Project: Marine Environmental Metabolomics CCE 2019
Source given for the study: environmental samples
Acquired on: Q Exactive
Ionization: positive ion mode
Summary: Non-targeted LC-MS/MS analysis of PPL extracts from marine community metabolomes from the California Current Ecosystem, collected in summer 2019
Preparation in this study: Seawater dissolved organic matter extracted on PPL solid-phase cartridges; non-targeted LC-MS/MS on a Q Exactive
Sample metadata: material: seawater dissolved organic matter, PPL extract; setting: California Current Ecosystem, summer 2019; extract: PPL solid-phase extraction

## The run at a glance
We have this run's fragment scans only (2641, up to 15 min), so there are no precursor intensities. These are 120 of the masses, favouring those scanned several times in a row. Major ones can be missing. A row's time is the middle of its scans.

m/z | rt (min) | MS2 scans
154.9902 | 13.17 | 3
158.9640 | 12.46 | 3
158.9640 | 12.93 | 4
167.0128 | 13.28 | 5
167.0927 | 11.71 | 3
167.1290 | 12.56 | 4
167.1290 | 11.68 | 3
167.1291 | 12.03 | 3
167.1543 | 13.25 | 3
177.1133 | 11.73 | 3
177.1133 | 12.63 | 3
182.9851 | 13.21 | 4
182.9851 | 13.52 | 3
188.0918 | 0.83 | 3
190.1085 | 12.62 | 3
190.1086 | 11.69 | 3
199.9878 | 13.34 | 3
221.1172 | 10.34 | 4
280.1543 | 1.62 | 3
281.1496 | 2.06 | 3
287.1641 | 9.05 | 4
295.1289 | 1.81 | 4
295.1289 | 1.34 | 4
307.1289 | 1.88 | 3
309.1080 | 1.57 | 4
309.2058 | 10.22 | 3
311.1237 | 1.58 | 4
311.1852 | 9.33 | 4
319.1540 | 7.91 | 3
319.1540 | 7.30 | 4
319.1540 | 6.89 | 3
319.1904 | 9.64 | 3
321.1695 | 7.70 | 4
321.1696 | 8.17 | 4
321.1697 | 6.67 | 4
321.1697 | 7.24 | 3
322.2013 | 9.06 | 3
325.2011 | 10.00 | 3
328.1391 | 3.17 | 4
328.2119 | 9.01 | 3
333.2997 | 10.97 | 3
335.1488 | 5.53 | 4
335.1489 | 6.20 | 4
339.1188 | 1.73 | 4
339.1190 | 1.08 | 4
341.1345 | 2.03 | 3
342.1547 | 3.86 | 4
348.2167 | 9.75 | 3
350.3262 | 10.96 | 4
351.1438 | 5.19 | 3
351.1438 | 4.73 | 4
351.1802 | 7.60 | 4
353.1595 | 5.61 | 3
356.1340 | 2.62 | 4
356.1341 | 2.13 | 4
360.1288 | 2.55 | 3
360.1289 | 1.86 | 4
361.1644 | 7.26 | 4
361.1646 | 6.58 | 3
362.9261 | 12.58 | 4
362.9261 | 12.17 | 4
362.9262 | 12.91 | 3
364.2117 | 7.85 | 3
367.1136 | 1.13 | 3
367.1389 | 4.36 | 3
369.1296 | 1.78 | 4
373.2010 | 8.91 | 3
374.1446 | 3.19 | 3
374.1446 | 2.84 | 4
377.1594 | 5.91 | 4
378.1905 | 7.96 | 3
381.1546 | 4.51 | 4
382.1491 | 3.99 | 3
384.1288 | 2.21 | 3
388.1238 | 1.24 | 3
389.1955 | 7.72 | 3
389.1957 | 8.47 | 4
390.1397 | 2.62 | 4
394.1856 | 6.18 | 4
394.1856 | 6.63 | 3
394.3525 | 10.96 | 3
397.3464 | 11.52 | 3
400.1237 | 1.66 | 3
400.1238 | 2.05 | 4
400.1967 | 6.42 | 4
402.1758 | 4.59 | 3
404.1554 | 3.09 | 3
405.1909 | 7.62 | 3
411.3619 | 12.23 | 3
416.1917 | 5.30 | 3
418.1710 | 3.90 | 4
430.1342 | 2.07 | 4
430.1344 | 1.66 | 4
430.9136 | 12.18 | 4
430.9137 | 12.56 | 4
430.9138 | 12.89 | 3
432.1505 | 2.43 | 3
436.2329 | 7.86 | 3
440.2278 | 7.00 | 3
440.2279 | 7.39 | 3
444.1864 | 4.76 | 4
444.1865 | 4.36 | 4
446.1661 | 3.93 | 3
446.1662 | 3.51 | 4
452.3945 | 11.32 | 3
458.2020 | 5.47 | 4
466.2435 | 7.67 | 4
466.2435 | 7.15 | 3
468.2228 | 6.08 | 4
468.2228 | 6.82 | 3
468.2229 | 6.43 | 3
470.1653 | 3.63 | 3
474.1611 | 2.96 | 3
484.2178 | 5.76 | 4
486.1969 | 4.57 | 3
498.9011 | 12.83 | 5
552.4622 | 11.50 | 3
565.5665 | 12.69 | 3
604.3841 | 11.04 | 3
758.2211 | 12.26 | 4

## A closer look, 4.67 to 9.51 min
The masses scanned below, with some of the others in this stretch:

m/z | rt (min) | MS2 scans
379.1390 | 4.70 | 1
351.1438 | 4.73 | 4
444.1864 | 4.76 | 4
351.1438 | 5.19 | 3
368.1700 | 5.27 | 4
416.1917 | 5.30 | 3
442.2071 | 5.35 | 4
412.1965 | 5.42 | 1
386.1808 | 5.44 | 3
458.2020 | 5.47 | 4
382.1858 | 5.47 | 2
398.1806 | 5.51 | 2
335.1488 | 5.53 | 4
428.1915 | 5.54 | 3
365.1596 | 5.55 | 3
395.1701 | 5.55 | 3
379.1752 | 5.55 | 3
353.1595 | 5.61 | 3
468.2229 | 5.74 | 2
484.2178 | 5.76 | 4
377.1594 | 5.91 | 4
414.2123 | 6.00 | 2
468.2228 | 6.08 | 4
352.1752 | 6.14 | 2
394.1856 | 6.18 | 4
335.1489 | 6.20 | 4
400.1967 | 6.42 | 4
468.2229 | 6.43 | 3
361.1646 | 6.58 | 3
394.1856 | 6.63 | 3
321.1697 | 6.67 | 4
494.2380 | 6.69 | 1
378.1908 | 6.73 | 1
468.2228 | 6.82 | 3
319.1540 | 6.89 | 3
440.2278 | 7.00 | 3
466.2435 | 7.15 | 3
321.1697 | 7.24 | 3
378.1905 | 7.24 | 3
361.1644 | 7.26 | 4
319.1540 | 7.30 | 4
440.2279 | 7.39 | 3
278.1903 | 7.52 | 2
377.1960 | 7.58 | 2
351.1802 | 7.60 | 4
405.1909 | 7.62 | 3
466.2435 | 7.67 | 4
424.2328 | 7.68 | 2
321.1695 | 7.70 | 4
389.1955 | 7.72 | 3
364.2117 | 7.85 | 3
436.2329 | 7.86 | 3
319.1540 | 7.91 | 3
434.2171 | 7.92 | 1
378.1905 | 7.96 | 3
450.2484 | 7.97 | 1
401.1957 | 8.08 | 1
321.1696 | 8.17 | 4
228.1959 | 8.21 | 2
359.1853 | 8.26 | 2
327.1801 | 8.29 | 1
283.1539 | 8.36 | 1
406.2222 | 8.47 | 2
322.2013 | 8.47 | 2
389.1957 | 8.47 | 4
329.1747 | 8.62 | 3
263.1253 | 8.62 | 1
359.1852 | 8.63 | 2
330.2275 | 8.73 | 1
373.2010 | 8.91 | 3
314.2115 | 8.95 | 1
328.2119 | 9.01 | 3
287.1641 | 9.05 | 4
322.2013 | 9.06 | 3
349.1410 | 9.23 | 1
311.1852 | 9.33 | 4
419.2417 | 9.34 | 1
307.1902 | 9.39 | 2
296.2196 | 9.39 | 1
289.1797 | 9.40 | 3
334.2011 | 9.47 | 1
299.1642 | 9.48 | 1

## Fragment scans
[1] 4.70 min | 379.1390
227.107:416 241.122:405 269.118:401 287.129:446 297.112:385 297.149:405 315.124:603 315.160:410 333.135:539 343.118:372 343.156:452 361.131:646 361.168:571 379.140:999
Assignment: Ion formula C19H23O8+; adduct and structure open.
Peaks:
227.107 = C15H15O2+
241.122 = C16H17O2+
269.118 = C17H17O3+
287.129 = C17H19O4+
297.112 = C18H17O4+
315.124 = C18H19O5+
333.135 = C18H21O6+
343.118 = C19H19O6+
361.131 = C19H21O7+
379.140 = C19H23O8+ precursor

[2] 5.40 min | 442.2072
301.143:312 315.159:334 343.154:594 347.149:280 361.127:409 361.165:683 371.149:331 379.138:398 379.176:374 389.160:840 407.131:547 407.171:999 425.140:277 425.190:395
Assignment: C21H32NO9+; most likely C21H28O9 as [M+NH4]+. No structure assigned.
Peaks:
301.143 = C18H21O4+
315.159 = C19H23O4+
343.154 = C20H23O5+
347.149 = C19H23O6+
361.165 = C20H25O6+
371.149 = C21H23O6+
379.176 = C20H27O7+
389.160 = C21H25O7+
407.171 = C21H27O8+

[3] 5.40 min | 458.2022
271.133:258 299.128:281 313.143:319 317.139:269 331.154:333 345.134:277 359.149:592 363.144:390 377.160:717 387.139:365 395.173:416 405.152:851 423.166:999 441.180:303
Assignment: Ion formula C21H32NO10+; adduct and structure open.
Peaks:
299.128 = C18H19O4+
313.143 = C19H21O4+
317.139 = C18H21O5+
331.154 = C19H23O5+
345.134 = C19H21O6+
377.160 = C20H25O7+
423.166 = C21H27O9+

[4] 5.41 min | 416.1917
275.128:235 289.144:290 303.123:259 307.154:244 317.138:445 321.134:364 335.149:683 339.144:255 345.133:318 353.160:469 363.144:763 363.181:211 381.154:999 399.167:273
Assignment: C19H30NO9+; most likely C19H26O9 as [M+NH4]+. No structure assigned.
Peaks:
275.128 = C16H19O4+
289.144 = C17H21O4+
303.123 = C17H19O5+
307.154 = C17H23O5+
317.138 = C18H21O5+
321.134 = C17H21O6+
335.149 = C18H23O6+
345.133 = C19H21O6+
353.160 = C18H25O7+
381.154 = C19H25O8+
399.167 = C19H27O9+

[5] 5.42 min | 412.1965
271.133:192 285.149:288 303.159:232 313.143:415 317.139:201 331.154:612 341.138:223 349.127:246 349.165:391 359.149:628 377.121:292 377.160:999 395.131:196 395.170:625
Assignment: C20H30NO8+; most likely C20H26O8 as [M+NH4]+. No structure assigned.
Peaks:
271.133 = C17H19O3+
285.149 = C18H21O3+
317.139 = C18H21O5+
331.154 = C19H23O5+
341.138 = C20H21O5+
349.165 = C19H25O6+
377.160 = C20H25O7+
395.170 = C20H27O8+

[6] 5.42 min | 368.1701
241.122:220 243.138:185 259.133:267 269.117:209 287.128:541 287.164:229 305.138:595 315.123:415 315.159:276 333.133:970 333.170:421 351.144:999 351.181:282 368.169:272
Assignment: C18H26NO7+; most likely C18H22O7 as [M+NH4]+. No structure assigned.
Peaks:
241.122 = C16H17O2+
259.133 = C16H19O3+
269.117 = C17H17O3+
287.128 = C17H19O4+
305.138 = C17H21O5+
315.123 = C18H19O5+
333.133 = C18H21O6+
351.144 = C18H23O7+
368.169 = C18H26NO7+ precursor

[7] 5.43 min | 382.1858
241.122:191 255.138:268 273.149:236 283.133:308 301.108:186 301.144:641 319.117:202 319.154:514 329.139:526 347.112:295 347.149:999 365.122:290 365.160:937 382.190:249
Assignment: C19H28NO7+; most likely C19H24O7 as [M+NH4]+. No structure assigned.
Peaks:
241.122 = C16H17O2+
255.138 = C17H19O2+
273.149 = C17H21O3+
283.133 = C18H19O3+
301.108 = C17H17O5+
301.144 = C18H21O4+
319.154 = C18H23O5+
329.139 = C19H21O5+
347.149 = C19H23O6+
365.160 = C19H25O7+
382.190 = C19H28NO7+ precursor

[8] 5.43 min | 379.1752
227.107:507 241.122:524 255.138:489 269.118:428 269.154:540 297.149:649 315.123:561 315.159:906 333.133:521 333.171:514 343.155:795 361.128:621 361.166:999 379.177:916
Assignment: Ion formula C20H27O7+; adduct and structure open.
Peaks:
227.107 = C15H15O2+
255.138 = C17H19O2+
269.118 = C17H17O3+
269.154 = C18H21O2+
297.149 = C19H21O3+
315.123 = C18H19O5+
315.159 = C19H23O4+
333.171 = C19H25O5+
343.155 = C20H23O5+
361.166 = C20H25O6+
379.177 = C20H27O7+ precursor

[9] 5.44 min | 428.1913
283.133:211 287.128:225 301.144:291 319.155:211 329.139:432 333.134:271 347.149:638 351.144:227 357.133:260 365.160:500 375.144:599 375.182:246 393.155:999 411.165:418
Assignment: C20H30NO9+; most likely C20H26O9 as [M+NH4]+. No structure assigned.
Peaks:
283.133 = C18H19O3+
287.128 = C17H19O4+
301.144 = C18H21O4+
319.155 = C18H23O5+
329.139 = C19H21O5+
333.134 = C18H21O6+
347.149 = C19H23O6+
351.144 = C18H23O7+
357.133 = C20H21O6+
365.160 = C19H25O7+
375.144 = C20H23O7+
393.155 = C20H25O8+
411.165 = C20H27O9+

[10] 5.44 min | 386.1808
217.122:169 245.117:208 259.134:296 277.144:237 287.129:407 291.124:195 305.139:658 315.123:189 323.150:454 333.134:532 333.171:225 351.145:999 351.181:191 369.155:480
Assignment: C18H28NO8+; most likely C18H24O8 as [M+NH4]+. No structure assigned.
Peaks:
217.122 = C14H17O2+
245.117 = C15H17O3+
259.134 = C16H19O3+
277.144 = C16H21O4+
287.129 = C17H19O4+
291.124 = C16H19O5+
305.139 = C17H21O5+
315.123 = C18H19O5+
323.150 = C17H23O6+
333.134 = C18H21O6+
351.145 = C18H23O7+
369.155 = C18H25O8+

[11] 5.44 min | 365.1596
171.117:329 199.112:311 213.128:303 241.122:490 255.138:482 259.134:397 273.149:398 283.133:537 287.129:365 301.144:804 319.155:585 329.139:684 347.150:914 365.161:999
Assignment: Ion formula C19H25O7+; adduct and structure open.
Peaks:
171.117 = C13H15+
199.112 = C14H15O+
213.128 = C15H17O+
241.122 = C16H17O2+
255.138 = C17H19O2+
259.134 = C16H19O3+
273.149 = C17H21O3+
283.133 = C18H19O3+
287.129 = C17H19O4+
301.144 = C18H21O4+
319.155 = C18H23O5+
329.139 = C19H21O5+
347.150 = C19H23O6+
365.161 = C19H25O7+ precursor

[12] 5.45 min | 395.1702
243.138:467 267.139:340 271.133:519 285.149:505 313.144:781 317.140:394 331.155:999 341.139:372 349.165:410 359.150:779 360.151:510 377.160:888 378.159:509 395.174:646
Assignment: Ion formula C20H27O8+; adduct and structure open.
Peaks:
243.138 = C16H19O2+
267.139 = C18H19O2+
271.133 = C17H19O3+
285.149 = C18H21O3+
313.144 = C19H21O4+
317.140 = C18H21O5+
331.155 = C19H23O5+
341.139 = C20H21O5+
349.165 = C19H25O6+
359.150 = C20H23O6+
377.160 = C20H25O7+
395.174 = C20H27O8+ precursor

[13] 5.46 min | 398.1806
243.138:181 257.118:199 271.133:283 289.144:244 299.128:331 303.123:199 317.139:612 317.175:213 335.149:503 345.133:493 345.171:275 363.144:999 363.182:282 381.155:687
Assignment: C19H28NO8+; most likely C19H24O8 as [M+NH4]+. No structure assigned.
Peaks:
243.138 = C16H19O2+
257.118 = C16H17O3+
271.133 = C17H19O3+
289.144 = C17H21O4+
299.128 = C18H19O4+
303.123 = C17H19O5+
317.139 = C18H21O5+
345.133 = C19H21O6+
363.144 = C19H23O7+
381.155 = C19H25O8+

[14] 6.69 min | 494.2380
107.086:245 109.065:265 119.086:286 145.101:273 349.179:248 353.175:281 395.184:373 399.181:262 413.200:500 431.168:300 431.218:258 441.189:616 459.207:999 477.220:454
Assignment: Ion formula probably C25H36NO9+. The call may need more than this one scan.
Peaks:
107.086 = C8H11+
109.065 = C7H9O+
119.086 = C9H11+
353.175 = C22H25O4+
399.181 = C23H27O6+
431.218 = C20H33NO9+•

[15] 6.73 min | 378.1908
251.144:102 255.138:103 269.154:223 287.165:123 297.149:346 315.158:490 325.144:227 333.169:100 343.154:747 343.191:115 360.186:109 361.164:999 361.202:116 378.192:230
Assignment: C20H28NO6+; most likely C20H24O6 as [M+NH4]+. No structure assigned.

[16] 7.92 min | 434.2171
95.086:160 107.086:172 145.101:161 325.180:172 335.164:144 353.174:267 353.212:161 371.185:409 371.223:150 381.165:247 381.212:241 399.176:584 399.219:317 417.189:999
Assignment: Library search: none. No confident formula. Small ions: 107.086 C8H11+, 95.086 C7H11+.

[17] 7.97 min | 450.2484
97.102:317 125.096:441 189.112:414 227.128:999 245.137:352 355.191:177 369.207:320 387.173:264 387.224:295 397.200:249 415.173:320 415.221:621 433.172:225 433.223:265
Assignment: C24H36NO7+; most likely C24H32O7 as [M+NH4]+. No structure assigned.
Peaks:
97.102 = C7H13+
125.096 = C8H13O+
189.112 = C9H17O4+
227.128 = C12H19O4+
355.191 = C22H27O4+
369.207 = C23H29O4+
433.223 = C24H33O7+

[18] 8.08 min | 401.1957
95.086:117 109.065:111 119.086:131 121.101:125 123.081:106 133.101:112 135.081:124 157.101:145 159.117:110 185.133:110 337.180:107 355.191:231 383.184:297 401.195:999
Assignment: Ion formula C23H29O6+; adduct and structure open.
Peaks:
95.086 = C7H11+
109.065 = C7H9O+
119.086 = C9H11+
121.101 = C9H13+
123.081 = C8H11O+
133.101 = C10H13+
135.081 = C9H11O+
159.117 = C12H15+
185.133 = C14H17+
337.180 = C22H25O3+
355.191 = C22H27O4+
401.195 = C23H29O6+ precursor

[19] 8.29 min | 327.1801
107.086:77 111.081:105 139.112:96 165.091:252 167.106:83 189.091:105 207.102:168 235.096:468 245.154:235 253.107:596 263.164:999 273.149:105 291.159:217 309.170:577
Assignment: Ion formula C17H27O6+; adduct and structure open.
Peaks:
107.086 = C8H11+
111.081 = C7H11O+
139.112 = C9H15O+
165.091 = C10H13O2+
167.106 = C10H15O2+
207.102 = C12H15O3+
245.154 = C16H21O2+
263.164 = C16H23O3+
273.149 = C17H21O3+
291.159 = C17H23O4+
309.170 = C17H25O5+

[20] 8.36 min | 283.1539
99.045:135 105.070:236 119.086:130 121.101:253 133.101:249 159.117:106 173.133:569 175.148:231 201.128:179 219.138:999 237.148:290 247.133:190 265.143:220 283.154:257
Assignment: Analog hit: 8-hydroxy-4-(propan-2-ylidene)-10-oxatricyclo[7.2.1.01,5]dodecane-8-carboxylic acid | CC(C)=C1CCC23COC(C2)C(O)(C(=O)O)CCC13 | [M+H]+ | delta +15.9949 | +O. Likely C15H22O5, observed as [M+H]+. Treat the relationship as a lead only.
Peaks:
105.070 = C8H9+
119.086 = C9H11+
121.101 = C9H13+
133.101 = C10H13+
159.117 = C12H15+
173.133 = C13H17+
175.148 = C13H19+
201.128 = C14H17O+
219.138 = C14H19O2+
247.133 = C15H19O3+
265.143 = C15H21O4+
283.154 = C15H23O5+ precursor

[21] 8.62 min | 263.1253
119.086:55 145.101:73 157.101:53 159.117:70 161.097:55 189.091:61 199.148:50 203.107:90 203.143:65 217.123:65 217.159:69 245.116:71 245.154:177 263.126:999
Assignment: C13H20NaO4+; most likely C13H20O4 as [M+Na]+. No structure assigned. This ion alone may not settle the call.
Peaks:
119.086 = C9H11+
159.117 = C12H15+
161.097 = C11H13O+
189.091 = C12H13O2+
203.107 = C13H15O2+
245.116 = C13H18NaO3+
263.126 = C13H20NaO4+ precursor

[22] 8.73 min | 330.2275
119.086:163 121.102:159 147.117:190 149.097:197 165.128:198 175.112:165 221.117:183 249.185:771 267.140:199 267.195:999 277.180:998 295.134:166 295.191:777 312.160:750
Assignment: C17H32NO5+; most likely C17H28O5 as [M+NH4]+. No structure assigned.
Peaks:
119.086 = C9H11+
121.102 = C9H13+
147.117 = C11H15+
149.097 = C10H13O+
165.128 = C11H17O+
175.112 = C12H15O+
249.185 = C16H25O2+
267.195 = C16H27O3+
277.180 = C17H25O3+
295.191 = C17H27O4+

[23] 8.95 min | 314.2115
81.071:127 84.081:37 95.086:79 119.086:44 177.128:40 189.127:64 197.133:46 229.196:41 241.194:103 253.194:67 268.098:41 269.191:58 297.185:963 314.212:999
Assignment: Ion formula C20H28NO2+; adduct and structure open.
Peaks:
81.071 = C6H9+
95.086 = C7H11+
119.086 = C9H11+
177.128 = C12H17O+
189.127 = C13H17O+
197.133 = C15H17+
229.196 = C17H25+
269.191 = C19H25O+
297.185 = C20H25O2+
314.212 = C20H28NO2+ precursor

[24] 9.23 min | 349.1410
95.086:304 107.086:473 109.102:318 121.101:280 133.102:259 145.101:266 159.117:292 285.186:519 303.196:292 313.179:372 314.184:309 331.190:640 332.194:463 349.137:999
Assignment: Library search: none. No confident formula. Small ions: 159.117 C12H15+, 133.102 C10H13+, 121.101 C9H13+, 109.102 C8H13+, 107.086 C8H11+, 95.086 C7H11+.

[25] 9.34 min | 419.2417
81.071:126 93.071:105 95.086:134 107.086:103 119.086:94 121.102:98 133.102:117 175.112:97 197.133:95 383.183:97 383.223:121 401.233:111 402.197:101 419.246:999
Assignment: Ion formula probably C24H35O6+.
Peaks:
81.071 = C6H9+
93.071 = C7H9+
95.086 = C7H11+
107.086 = C8H11+
119.086 = C9H11+
121.102 = C9H13+
133.102 = C10H13+
175.112 = C12H15O+
197.133 = C15H17+
383.223 = C24H31O4+
401.233 = C24H33O5+
419.246 = C24H35O6+ precursor

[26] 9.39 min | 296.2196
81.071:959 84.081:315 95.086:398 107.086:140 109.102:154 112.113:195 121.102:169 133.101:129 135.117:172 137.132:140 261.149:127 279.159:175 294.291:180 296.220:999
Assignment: Ion formula C15H31NNaO3+; adduct and structure open. This ion alone may not settle the call.
Peaks:
81.071 = C6H9+
84.081 = C5H10N+
95.086 = C7H11+
107.086 = C8H11+
109.102 = C8H13+
112.113 = C7H14N+
121.102 = C9H13+
133.101 = C10H13+
135.117 = C10H15+
137.132 = C10H17+
296.220 = C15H31NNaO3+ precursor

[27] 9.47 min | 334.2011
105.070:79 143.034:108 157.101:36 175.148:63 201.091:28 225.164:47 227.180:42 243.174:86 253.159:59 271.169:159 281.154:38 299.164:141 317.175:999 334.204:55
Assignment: C19H28NO4+; most likely C19H24O4 as [M+NH4]+. No structure assigned.
Peaks:
105.070 = C8H9+
143.034 = C6H7O4+
175.148 = C13H19+
225.164 = C17H21+
227.180 = C17H23+
243.174 = C17H23O+
253.159 = C18H21O+
271.169 = C18H23O2+
299.164 = C19H23O3+
317.175 = C19H25O4+
334.204 = C19H28NO4+ precursor

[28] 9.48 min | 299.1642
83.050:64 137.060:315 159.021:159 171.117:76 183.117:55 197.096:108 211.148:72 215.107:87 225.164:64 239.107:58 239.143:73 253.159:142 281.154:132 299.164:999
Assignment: Comes out with scan 27, and together they fit one molecule, C19H24O4, as [M+NH4]+ there and [M+H-H2O]+ here. That would make the ion C19H23O3+.
Peaks:
83.050 = C5H7O+
137.060 = C8H9O2+
171.117 = C13H15+
183.117 = C14H15+
197.096 = C14H13O+
211.148 = C16H19+
215.107 = C14H15O2+
225.164 = C17H21+
239.107 = C16H15O2+
239.143 = C17H19O+
281.154 = C19H21O2+
299.164 = C19H23O3+ precursor

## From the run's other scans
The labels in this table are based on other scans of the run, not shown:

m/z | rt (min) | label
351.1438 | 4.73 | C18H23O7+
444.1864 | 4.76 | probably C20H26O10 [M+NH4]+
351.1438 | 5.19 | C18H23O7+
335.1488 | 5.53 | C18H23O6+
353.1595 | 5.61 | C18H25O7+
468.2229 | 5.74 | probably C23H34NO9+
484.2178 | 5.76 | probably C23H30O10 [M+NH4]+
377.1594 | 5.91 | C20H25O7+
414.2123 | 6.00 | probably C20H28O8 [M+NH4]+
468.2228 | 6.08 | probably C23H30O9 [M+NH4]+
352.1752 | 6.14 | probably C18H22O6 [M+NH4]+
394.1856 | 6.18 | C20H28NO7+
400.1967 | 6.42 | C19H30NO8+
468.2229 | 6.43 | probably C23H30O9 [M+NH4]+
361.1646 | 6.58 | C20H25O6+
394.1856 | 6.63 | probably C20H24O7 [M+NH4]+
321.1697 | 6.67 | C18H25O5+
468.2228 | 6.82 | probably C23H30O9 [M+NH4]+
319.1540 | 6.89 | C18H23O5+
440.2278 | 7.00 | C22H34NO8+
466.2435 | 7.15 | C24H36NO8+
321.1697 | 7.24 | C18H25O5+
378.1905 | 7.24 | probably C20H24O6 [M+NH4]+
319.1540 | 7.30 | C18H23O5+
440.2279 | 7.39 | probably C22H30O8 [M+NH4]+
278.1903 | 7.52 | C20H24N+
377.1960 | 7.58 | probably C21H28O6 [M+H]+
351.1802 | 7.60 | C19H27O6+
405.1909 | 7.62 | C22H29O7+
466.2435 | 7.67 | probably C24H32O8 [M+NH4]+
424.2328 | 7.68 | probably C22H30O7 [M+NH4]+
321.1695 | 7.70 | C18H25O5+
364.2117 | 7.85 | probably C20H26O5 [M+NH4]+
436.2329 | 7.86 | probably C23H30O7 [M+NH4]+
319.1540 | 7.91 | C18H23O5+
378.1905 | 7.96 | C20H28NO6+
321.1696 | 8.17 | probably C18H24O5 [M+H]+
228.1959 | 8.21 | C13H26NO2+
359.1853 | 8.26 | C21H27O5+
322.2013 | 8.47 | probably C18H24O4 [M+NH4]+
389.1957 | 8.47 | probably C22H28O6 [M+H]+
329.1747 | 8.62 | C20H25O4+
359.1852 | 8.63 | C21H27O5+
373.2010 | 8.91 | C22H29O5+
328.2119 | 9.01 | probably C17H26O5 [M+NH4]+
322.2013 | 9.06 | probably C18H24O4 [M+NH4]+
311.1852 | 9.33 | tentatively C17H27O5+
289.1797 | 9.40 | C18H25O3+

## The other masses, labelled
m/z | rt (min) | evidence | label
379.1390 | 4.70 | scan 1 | C19H23O8+
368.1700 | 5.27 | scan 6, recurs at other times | probably C18H22O7 [M+NH4]+ (perhaps background, or a peak's tail)
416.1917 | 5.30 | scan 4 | probably C19H26O9 [M+NH4]+
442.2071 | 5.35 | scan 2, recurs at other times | probably C21H28O9 [M+NH4]+ (perhaps background, or a peak's tail)
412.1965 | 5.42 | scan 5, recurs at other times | probably C20H26O8 [M+NH4]+ (perhaps background, or a peak's tail)
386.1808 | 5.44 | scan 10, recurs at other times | probably C18H24O8 [M+NH4]+ (perhaps background, or a peak's tail)
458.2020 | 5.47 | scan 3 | C21H32NO10+
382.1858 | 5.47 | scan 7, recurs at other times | probably C19H24O7 [M+NH4]+ (perhaps background, or a peak's tail)
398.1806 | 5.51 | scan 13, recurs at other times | probably C19H24O8 [M+NH4]+ (perhaps background, or a peak's tail)
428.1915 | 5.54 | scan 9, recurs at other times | probably C20H26O9 [M+NH4]+ (perhaps background, or a peak's tail)
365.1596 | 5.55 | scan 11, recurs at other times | C19H25O7+ (perhaps background, or a peak's tail)
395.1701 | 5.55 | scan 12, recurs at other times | C20H27O8+ (perhaps background, or a peak's tail)
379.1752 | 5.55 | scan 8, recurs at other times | C20H27O7+ (perhaps background, or a peak's tail)
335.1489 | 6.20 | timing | probably [M+H]+ of the molecule that gives 352.1752 (C18H22O6)
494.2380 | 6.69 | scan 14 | tentatively C25H36NO9+
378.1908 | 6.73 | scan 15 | probably C20H24O6 [M+NH4]+
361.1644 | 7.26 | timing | probably [M+H]+ of the molecule that gives 378.1905 (C20H24O6)
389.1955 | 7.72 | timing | probably [M+H-H2O]+ of the molecule that gives 424.2328 (C22H30O7)
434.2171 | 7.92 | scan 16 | unlabelled
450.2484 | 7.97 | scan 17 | probably C24H32O7 [M+NH4]+
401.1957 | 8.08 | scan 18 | C23H29O6+
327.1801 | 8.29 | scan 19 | C17H27O6+
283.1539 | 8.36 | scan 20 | probably C15H22O5 [M+H]+
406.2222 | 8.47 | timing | probably [M+NH4]+ of the molecule that gives 389.1957 (C22H28O6)
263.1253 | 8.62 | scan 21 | probably C13H20O4 [M+Na]+
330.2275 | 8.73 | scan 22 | probably C17H28O5 [M+NH4]+
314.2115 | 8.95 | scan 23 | C20H28NO2+
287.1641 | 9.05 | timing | probably [M+H-H2O]+ of the molecule that gives 322.2013 (C18H24O4)
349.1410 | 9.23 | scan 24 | unlabelled
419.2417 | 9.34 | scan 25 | tentatively C24H35O6+
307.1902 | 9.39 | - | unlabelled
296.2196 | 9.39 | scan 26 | probably C15H31NNaO3+
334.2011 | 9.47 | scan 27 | probably C19H24O4 [M+NH4]+
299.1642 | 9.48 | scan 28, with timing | probably [M+H-H2O]+ of the molecule that gives 334.2011 (C19H24O4)

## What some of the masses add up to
- At 6.14 min, 2 masses probably come from one molecule, C18H22O6: 352.1752 [M+NH4]+ and 335.1489 [M+H]+.
- At 7.24 min, 2 masses probably come from one molecule, C20H24O6: 378.1905 [M+NH4]+ and 361.1644 [M+H]+.
- At 7.68 min, 2 masses probably come from one molecule, C22H30O7: 424.2328 [M+NH4]+ and 389.1955 [M+H-H2O]+.
- At 8.47 min, 2 masses probably come from one molecule, C22H28O6: 389.1957 [M+H]+ and 406.2222 [M+NH4]+.
- At 9.06 min, 2 masses probably come from one molecule, C18H24O4: 322.2013 [M+NH4]+ and 287.1641 [M+H-H2O]+.
- At 9.47 min, 2 masses probably come from one molecule, C19H24O4: 334.2011 [M+NH4]+ and 299.1642 [M+H-H2O]+.